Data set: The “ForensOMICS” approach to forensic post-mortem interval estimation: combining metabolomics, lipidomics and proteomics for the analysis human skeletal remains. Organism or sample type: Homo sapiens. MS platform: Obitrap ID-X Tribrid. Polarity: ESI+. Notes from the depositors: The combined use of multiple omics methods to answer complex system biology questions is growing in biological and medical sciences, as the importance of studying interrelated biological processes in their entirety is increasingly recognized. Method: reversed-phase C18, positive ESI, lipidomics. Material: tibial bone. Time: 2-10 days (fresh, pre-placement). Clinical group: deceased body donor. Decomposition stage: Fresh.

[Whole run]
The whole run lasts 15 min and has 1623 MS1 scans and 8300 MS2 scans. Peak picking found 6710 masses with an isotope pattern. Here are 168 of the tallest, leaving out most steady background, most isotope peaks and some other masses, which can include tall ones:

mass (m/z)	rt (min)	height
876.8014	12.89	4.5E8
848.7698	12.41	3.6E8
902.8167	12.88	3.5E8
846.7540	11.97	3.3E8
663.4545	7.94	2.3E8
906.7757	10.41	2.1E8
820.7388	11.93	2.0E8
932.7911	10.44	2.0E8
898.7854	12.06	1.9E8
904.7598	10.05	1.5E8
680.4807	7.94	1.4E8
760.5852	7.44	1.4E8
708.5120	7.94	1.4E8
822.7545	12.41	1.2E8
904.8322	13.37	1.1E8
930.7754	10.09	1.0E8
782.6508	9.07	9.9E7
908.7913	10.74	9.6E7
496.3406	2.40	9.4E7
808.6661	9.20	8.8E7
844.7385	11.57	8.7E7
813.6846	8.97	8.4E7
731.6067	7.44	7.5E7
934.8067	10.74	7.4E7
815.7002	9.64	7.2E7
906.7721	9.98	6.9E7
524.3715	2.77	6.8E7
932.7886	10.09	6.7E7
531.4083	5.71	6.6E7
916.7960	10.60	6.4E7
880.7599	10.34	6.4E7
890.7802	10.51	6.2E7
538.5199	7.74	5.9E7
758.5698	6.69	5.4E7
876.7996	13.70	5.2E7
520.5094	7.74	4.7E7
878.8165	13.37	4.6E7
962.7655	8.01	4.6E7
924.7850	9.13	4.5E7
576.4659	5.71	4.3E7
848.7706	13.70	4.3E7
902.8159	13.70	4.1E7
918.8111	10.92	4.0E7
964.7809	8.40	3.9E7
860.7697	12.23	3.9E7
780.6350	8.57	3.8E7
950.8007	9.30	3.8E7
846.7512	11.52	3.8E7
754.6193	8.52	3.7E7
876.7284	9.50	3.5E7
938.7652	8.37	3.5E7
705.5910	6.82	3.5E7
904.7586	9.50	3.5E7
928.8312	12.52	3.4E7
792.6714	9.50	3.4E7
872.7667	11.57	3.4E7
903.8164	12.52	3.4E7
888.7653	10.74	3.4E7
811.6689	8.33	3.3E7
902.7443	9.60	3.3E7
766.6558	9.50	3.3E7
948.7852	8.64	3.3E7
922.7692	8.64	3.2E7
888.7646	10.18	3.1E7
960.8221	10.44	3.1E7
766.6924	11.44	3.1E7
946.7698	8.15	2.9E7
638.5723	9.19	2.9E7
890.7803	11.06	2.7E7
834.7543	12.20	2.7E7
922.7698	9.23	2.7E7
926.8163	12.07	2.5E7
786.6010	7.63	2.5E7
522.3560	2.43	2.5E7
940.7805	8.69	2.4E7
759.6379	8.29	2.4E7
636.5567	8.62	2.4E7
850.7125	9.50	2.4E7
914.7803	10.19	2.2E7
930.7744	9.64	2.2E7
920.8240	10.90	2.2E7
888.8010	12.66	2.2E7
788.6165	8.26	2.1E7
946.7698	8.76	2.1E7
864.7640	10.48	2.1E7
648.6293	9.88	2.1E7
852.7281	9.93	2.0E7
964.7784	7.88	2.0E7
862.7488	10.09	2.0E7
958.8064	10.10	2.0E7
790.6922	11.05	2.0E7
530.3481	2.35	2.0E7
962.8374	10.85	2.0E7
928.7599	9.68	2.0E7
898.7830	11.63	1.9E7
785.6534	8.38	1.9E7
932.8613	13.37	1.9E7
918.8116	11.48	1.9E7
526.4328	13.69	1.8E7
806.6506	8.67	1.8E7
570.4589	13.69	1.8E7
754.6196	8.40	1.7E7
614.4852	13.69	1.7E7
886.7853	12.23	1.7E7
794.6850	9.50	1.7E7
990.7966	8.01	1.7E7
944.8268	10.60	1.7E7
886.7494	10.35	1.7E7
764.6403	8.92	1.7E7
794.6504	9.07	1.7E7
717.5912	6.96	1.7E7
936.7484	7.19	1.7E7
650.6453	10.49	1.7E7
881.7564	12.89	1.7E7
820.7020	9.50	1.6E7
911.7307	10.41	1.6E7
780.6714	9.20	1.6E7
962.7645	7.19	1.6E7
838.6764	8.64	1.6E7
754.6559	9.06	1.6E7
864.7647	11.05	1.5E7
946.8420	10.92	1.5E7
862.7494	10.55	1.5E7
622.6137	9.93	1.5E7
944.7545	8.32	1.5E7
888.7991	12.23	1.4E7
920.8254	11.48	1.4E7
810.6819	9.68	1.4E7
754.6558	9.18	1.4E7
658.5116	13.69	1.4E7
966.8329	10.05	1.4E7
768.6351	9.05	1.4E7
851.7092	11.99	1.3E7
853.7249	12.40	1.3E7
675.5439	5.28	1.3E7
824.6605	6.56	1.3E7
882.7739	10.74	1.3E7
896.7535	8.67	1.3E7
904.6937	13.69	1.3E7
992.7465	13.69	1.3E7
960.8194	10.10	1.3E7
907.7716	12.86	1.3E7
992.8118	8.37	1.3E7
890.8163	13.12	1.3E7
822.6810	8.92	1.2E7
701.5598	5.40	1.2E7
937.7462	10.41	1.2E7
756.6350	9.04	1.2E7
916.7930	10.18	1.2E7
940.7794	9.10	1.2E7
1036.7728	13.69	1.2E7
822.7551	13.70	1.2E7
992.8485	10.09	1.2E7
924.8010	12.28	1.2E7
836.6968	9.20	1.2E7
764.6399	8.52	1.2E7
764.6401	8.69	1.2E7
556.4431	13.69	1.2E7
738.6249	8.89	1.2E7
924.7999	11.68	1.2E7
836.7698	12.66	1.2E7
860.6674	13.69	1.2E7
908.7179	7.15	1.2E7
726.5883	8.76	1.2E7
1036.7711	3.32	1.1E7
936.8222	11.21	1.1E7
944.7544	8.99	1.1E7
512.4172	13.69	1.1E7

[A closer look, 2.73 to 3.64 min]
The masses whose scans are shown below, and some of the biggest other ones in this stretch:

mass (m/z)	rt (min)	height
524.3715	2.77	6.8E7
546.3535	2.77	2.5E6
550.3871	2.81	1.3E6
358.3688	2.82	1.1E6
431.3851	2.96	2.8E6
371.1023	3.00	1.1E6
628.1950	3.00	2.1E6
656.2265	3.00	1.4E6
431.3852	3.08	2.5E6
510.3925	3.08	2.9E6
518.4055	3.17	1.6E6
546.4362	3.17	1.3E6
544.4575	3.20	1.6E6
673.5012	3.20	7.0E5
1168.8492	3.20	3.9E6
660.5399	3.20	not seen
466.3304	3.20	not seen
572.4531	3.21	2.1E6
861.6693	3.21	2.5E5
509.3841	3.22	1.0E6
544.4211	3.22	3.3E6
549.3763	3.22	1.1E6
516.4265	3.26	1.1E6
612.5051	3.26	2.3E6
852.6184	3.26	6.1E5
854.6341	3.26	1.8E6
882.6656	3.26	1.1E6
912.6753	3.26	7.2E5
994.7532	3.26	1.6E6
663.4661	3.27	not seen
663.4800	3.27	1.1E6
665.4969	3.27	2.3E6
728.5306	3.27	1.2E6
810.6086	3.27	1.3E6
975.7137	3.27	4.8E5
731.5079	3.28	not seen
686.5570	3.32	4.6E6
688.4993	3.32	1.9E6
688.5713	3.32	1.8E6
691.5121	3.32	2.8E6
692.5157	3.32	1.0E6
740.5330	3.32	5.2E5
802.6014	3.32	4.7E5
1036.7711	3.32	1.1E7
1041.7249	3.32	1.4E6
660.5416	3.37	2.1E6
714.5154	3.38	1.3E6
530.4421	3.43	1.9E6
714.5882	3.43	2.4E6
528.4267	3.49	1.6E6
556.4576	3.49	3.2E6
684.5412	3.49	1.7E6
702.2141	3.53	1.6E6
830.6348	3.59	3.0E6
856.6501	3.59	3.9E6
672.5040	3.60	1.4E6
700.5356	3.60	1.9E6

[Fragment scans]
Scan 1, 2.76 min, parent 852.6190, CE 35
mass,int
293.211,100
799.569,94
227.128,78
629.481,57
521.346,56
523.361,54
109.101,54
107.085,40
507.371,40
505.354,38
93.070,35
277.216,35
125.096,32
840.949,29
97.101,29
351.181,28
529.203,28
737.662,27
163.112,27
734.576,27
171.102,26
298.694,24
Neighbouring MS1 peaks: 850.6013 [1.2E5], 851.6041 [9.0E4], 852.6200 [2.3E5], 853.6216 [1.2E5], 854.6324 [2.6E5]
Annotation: Low-mass fragments fit 171.102 C9H15O3+, 163.112 C11H15O+, 109.101 C8H13+, 107.085 C8H11+, 97.101 C7H13+, 93.070 C7H9+.

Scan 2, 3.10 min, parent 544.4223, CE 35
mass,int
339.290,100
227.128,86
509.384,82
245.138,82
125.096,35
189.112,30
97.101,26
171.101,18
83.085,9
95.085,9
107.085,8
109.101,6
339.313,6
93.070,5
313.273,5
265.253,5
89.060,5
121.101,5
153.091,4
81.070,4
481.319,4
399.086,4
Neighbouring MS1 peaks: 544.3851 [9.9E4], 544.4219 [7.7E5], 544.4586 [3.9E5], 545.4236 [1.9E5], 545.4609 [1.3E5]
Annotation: Ion formula probably C30H58NO7+.
Fragment ions: m/z 81.070 C6H9+ | m/z 83.085 C6H11+ | m/z 93.070 C7H9+ | m/z 95.085 C7H11+ | m/z 97.101 C7H13+ | m/z 107.085 C8H11+ | m/z 109.101 C8H13+ | m/z 125.096 C8H13O+ | m/z 153.091 C9H13O2+ | m/z 171.101 C9H15O3+ | m/z 189.112 C9H17O4+ | m/z 227.128 C12H19O4+ | m/z 245.138 C12H21O5+ | m/z 265.253 C18H33O+ | m/z 313.273 C19H37O3+ | m/z 339.290 C21H39O3+ | m/z 509.384 C30H53O6+ (loss of H2O + NH3)

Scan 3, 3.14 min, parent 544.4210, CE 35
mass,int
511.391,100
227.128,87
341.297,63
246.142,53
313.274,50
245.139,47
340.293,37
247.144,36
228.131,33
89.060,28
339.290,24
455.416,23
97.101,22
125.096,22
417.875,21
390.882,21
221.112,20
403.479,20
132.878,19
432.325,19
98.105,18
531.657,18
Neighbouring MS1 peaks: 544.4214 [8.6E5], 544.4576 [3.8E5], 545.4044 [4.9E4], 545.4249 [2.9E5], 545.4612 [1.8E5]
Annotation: The ion is C30H58NO7+. A better scan would help confirm this.

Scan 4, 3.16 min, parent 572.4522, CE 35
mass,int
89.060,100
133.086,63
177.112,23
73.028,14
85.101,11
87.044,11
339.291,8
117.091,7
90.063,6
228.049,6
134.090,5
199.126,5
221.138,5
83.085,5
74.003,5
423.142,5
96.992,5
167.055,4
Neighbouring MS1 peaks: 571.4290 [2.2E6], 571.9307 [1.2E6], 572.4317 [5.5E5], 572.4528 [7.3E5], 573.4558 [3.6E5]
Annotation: Ranked ion formulas (unconfirmed): C32H62NO7+, score 0.83. If C32H62NO7+: assigned product ions: 167.055 C5H11O6+, 117.091 C6H13O2+, 96.992 C4HO3+, 87.044 C4H7O2+, 85.101 C6H13+, 83.085 C6H11+, 73.028 C3H5O2+. The spectrum may be mixed.

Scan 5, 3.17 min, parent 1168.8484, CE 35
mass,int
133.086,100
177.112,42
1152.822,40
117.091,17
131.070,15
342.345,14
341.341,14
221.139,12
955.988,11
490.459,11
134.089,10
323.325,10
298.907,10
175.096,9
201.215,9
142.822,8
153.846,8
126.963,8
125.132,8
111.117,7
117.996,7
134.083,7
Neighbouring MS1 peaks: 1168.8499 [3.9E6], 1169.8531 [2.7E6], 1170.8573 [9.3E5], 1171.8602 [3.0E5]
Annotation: Ion formula probably C58H122NO21+. Confidence 0.81.
Fragment ions: m/z 111.117 C8H15+ | m/z 117.091 C6H13O2+ | m/z 125.132 C9H17+ | m/z 131.070 C6H11O3+ | m/z 175.096 C8H15O4+ | m/z 177.112 C8H17O4+ | m/z 221.139 C10H21O5+ | m/z 341.341 C22H45O2+ | m/z 490.459 C32H60NO2+ | m/z 1152.822 C57H118NO21+ (loss of CH4)

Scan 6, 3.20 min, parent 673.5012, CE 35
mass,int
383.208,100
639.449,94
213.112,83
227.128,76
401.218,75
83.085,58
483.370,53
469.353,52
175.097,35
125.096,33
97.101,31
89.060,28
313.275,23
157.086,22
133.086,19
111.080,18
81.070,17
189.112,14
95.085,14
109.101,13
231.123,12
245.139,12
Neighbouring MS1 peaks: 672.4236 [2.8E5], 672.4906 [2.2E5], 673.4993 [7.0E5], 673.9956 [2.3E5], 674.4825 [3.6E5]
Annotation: Ion formula probably C39H70NaO7+. This ion alone may not settle the call. Confidence 0.72.
Fragment ions: m/z 81.070 C6H9+ | m/z 83.085 C6H11+ | m/z 95.085 C7H11+ | m/z 97.101 C7H13+ | m/z 109.101 C8H13+ | m/z 111.080 C7H11O+ | m/z 125.096 C8H13O+ | m/z 157.086 C8H13O3+ | m/z 175.097 C8H15O4+ | m/z 189.112 C9H17O4+ | m/z 213.112 C11H17O4+ | m/z 227.128 C12H19O4+ | m/z 231.123 C11H19O5+ | m/z 245.139 C12H21O5+ | m/z 313.275 C19H37O3+ | m/z 383.208 C20H31O7+ | m/z 469.353 C27H49O6+ | m/z 483.370 C28H51O6+ (loss of C11H19NaO)

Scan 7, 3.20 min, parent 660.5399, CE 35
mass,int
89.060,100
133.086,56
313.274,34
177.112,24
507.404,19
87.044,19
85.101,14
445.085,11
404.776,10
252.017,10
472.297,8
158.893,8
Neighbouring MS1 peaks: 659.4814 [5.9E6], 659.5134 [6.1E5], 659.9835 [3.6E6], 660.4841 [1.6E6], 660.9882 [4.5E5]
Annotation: Ion formula probably C37H74NO8+. This ion alone may not settle the call. Confidence 0.60.
Fragment ions: m/z 85.101 C6H13+ | m/z 87.044 C4H7O2+ | m/z 313.274 C19H37O3+

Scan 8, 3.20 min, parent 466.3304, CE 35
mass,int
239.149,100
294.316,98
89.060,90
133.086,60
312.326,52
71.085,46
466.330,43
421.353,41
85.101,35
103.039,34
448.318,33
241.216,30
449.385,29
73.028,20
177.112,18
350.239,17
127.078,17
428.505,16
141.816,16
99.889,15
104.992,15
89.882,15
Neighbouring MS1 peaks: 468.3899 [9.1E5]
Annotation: Ion formula probably C23H49NO6P+. Confidence 0.86. Likely class: Glycerophospholipids. A better scan would help confirm this.
Fragment ions: m/z 71.085 C5H11+ | m/z 73.028 C3H5O2+ | m/z 85.101 C6H13+ | m/z 103.039 C4H7O3+ | m/z 241.216 C15H29O2+ | m/z 294.316 C20H40N+ (loss of C3H9O6P) | m/z 312.326 C20H42NO+ (loss of C3H7O5P) | m/z 448.318 C23H47NO5P+ (loss of H2O) | m/z 466.330 precursor

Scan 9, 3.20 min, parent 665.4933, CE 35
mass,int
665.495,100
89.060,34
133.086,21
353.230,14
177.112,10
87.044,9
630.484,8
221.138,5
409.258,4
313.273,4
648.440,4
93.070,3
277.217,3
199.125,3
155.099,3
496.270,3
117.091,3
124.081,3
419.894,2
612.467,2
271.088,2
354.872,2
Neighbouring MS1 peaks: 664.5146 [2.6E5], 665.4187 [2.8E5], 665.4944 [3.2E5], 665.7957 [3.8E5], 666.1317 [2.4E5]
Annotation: Ion formula probably C37H70NaO8+. Confidence 0.53. The spectrum may be mixed.
Fragment ions: m/z 87.044 C4H7O2+ | m/z 93.070 C7H9+ | m/z 117.091 C6H13O2+ | m/z 277.217 C18H29O2+ | m/z 313.273 C19H37O3+ | m/z 665.495 precursor

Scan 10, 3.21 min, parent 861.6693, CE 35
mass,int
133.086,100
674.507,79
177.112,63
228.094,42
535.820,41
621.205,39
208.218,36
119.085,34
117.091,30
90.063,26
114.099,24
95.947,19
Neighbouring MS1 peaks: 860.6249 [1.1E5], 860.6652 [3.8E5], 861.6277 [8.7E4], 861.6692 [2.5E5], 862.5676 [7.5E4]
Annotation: Low-mass fragments fit 119.085 C9H11+, 117.091 C6H13O2+.

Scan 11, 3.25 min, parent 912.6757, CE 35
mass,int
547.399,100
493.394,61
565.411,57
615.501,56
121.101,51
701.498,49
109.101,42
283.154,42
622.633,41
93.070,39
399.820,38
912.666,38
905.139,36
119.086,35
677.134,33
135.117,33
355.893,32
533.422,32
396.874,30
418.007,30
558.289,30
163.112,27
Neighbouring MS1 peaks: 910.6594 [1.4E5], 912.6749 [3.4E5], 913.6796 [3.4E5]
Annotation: Low-mass fragments fit 163.112 C11H15O+, 135.117 C10H15+, 119.086 C9H11+, 109.101 C8H13+, 93.070 C7H9+.

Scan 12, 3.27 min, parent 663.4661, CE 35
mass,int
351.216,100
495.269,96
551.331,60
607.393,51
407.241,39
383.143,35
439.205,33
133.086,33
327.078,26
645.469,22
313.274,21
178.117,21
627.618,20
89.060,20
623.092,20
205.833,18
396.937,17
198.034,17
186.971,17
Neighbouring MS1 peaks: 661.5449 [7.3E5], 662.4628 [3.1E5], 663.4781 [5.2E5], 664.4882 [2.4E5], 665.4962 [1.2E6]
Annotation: Low-mass fragments fit 89.060 C4H9O2+.

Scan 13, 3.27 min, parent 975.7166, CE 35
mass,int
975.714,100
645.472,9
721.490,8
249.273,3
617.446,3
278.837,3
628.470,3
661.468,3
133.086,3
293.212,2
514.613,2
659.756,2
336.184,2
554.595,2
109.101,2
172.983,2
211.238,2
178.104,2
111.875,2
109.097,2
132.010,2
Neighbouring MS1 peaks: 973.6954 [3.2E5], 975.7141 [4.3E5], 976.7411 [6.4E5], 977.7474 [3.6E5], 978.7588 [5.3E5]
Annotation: Low-mass fragments fit 109.101 C8H13+.

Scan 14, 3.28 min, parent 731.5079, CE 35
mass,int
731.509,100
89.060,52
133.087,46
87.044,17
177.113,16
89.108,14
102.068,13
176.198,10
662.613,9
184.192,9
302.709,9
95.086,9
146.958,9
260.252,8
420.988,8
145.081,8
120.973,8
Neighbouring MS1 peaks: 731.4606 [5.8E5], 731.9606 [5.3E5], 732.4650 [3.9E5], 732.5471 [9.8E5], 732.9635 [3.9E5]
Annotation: Low-mass fragments fit 95.086 C7H11+, 89.108 C4H13N2+, 89.060 C4H9O2+, 87.044 C4H7O2+.

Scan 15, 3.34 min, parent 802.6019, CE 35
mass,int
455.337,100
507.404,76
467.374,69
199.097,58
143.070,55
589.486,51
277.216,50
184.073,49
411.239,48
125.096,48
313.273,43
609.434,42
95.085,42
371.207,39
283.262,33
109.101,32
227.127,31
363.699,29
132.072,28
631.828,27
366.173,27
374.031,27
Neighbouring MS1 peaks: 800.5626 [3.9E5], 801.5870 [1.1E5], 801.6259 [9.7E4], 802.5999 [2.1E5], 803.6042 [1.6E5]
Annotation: Low-mass fragments fit 143.070 C7H11O3+, 109.101 C8H13+, 95.085 C7H11+.

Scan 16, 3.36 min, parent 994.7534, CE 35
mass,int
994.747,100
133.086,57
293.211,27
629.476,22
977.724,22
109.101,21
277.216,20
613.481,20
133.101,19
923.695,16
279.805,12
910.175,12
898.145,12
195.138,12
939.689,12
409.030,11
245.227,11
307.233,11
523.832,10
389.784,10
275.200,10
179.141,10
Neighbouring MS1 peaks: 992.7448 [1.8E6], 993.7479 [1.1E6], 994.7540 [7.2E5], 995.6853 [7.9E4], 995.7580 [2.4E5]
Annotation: [M+NH4]+ of C50H102O17; a weak lead is CCCCCCCCCCCCCCCCCCOCCOCCOCCOCCOCCOCCOCCOCCOCCOCCOCCOCCOCCOCCOCCOCCO or something close to it. What was isolated is the M+2 isotope of that ion. Confidence 0.51.

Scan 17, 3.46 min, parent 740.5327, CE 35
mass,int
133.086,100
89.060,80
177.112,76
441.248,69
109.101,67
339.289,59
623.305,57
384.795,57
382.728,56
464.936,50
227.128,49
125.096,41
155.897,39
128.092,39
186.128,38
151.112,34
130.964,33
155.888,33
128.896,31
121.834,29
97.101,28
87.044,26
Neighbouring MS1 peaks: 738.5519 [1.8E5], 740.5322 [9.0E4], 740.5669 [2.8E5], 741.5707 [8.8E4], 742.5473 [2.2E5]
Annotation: Ranked ion formulas (unconfirmed): C41H74NO10+, score 0.12. Low-mass fragments fit 151.112 C10H15O+, 109.101 C8H13+, 97.101 C7H13+, 89.060 C4H9O2+, 87.044 C4H7O2+. The spectrum may be mixed.

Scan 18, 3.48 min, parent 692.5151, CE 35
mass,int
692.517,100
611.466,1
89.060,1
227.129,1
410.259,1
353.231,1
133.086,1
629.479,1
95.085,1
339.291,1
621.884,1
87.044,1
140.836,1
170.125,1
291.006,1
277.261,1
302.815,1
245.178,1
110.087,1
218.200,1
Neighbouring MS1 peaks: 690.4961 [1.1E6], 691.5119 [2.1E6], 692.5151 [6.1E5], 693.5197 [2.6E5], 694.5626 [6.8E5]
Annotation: The ion is C39H72NaO8+. What was isolated is the M+1 isotope of that ion.

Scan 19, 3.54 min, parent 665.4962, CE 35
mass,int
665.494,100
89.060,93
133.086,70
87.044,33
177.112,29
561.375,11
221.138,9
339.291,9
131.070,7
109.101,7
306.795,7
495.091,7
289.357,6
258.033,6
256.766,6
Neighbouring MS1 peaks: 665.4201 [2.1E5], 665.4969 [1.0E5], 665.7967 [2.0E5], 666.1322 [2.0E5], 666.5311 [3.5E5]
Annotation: Ion formula probably C37H70NaO8+. Confidence 0.53. The spectrum may be mixed.
Fragment ions: m/z 87.044 C4H7O2+ | m/z 109.101 C8H13+ | m/z 131.070 C6H11O3+ | m/z 339.291 C21H39O3+ | m/z 665.494 precursor

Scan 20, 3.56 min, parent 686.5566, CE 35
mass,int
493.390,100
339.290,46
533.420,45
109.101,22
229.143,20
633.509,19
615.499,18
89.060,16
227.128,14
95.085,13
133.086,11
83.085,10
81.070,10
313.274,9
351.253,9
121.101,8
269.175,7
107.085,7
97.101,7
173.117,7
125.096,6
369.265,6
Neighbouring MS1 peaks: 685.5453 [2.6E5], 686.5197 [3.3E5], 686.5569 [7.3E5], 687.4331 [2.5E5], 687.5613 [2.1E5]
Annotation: Ion formula probably C39H76NO8+. Confidence 0.76.
Fragment ions: m/z 81.070 C6H9+ | m/z 83.085 C6H11+ | m/z 95.085 C7H11+ | m/z 97.101 C7H13+ | m/z 107.085 C8H11+ | m/z 109.101 C8H13+ | m/z 125.096 C8H13O+ | m/z 173.117 C9H17O3+ | m/z 227.128 C12H19O4+ | m/z 229.143 C12H21O4+ | m/z 269.175 C15H25O4+ | m/z 313.274 C19H37O3+ | m/z 339.290 C21H39O3+ | m/z 351.253 C21H35O4+ | m/z 369.265 C21H37O5+ | m/z 615.499 C39H67O5+ | m/z 633.509 C39H69O6+ (loss of 2 H2O + NH3)

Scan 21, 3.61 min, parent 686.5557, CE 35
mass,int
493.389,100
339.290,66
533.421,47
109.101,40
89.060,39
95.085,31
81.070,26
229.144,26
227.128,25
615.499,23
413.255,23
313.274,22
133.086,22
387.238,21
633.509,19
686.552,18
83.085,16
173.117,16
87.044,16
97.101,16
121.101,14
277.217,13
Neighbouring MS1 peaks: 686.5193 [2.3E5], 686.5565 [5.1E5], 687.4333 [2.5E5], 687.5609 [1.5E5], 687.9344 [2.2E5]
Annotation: Ion formula probably C39H76NO8+. Confidence 0.76.
Fragment ions: m/z 81.070 C6H9+ | m/z 83.085 C6H11+ | m/z 87.044 C4H7O2+ | m/z 95.085 C7H11+ | m/z 97.101 C7H13+ | m/z 109.101 C8H13+ | m/z 173.117 C9H17O3+ | m/z 227.128 C12H19O4+ | m/z 229.144 C12H21O4+ | m/z 277.217 C18H29O2+ | m/z 313.274 C19H37O3+ | m/z 339.290 C21H39O3+ | m/z 387.238 C20H35O7+ | m/z 615.499 C39H67O5+ | m/z 633.509 C39H69O6+ (loss of 2 H2O + NH3) | m/z 686.552 precursor

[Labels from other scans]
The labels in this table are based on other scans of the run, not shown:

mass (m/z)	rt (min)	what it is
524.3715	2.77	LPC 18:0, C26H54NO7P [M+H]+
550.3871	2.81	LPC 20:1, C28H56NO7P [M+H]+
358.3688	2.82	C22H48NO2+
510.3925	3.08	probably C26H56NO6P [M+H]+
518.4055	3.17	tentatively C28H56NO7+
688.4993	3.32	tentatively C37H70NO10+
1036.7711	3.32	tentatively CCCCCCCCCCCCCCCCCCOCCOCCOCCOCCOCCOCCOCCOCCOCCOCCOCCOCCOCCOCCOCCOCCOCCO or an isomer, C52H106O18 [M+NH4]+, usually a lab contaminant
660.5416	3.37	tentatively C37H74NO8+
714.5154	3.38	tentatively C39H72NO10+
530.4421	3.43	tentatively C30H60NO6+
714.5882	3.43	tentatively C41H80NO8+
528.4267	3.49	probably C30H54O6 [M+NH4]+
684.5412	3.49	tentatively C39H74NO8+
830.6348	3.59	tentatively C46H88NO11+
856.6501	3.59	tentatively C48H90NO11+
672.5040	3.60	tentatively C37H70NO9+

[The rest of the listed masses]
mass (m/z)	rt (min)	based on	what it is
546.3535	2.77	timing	probably [M+Na]+ of the molecule that gives 524.3715 (LPC 18:0)
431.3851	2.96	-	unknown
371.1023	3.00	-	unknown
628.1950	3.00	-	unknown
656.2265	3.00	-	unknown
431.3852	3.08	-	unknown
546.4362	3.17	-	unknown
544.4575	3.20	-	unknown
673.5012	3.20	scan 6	tentatively C39H70NaO7+
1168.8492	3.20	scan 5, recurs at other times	tentatively C58H122NO21+ (perhaps background, or a peak's tail)
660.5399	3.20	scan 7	tentatively C37H74NO8+ (not in the survey scan, so doubtful)
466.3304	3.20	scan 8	tentatively C23H49NO6P+ (not in the survey scan, so doubtful)
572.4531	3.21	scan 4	unknown
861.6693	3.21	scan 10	unknown
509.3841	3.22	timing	probably [M+H-H2O]+ of the molecule that gives 544.4211 (tentatively C30H54O7)
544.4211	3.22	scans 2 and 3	tentatively C30H58NO7+, which with 549.3763 and 509.3841 fits [M+NH4]+ of C30H54O7
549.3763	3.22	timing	probably [M+Na]+ of the molecule that gives 544.4211 (tentatively C30H54O7)
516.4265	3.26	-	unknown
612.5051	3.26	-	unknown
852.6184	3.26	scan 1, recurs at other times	unknown (perhaps background, or a peak's tail)
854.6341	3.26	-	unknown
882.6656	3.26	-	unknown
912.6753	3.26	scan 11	unknown
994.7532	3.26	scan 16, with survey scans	probably an isotope peak of 993.7462
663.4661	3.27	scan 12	unknown
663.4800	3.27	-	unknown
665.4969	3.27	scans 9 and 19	tentatively C37H70NaO8+ (the spectrum may be mixed)
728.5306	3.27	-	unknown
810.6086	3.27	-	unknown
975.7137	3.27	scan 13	unknown
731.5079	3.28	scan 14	unknown
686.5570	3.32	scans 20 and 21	tentatively C39H76NO8+
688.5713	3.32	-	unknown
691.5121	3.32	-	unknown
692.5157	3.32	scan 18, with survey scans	probably an isotope peak of 691.5121
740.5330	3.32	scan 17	unknown
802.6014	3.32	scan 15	unknown
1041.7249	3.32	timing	probably [M+Na]+ of the molecule that gives 1036.7711 (C52H106O18), usually a lab contaminant
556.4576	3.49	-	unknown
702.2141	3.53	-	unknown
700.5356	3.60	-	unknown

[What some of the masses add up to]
- At 2.77 min, 2 masses probably come from one molecule, LPC 18:0 (C26H54NO7P): 524.3715 [M+H]+ and 546.3535 [M+Na]+.
- At 3.22 min, 3 masses probably come from one molecule, C30H54O7: 544.4211 [M+NH4]+, 549.3763 [M+Na]+ and 509.3841 [M+H-H2O]+.
- At 3.32 min, 2 masses probably come from one molecule, tentatively CCCCCCCCCCCCCCCCCCOCCOCCOCCOCCOCCOCCOCCOCCOCCOCCOCCOCCOCCOCCOCCOCCOCCO or an isomer (C52H106O18), usually a lab contaminant: 1036.7711 [M+NH4]+ and 1041.7249 [M+Na]+.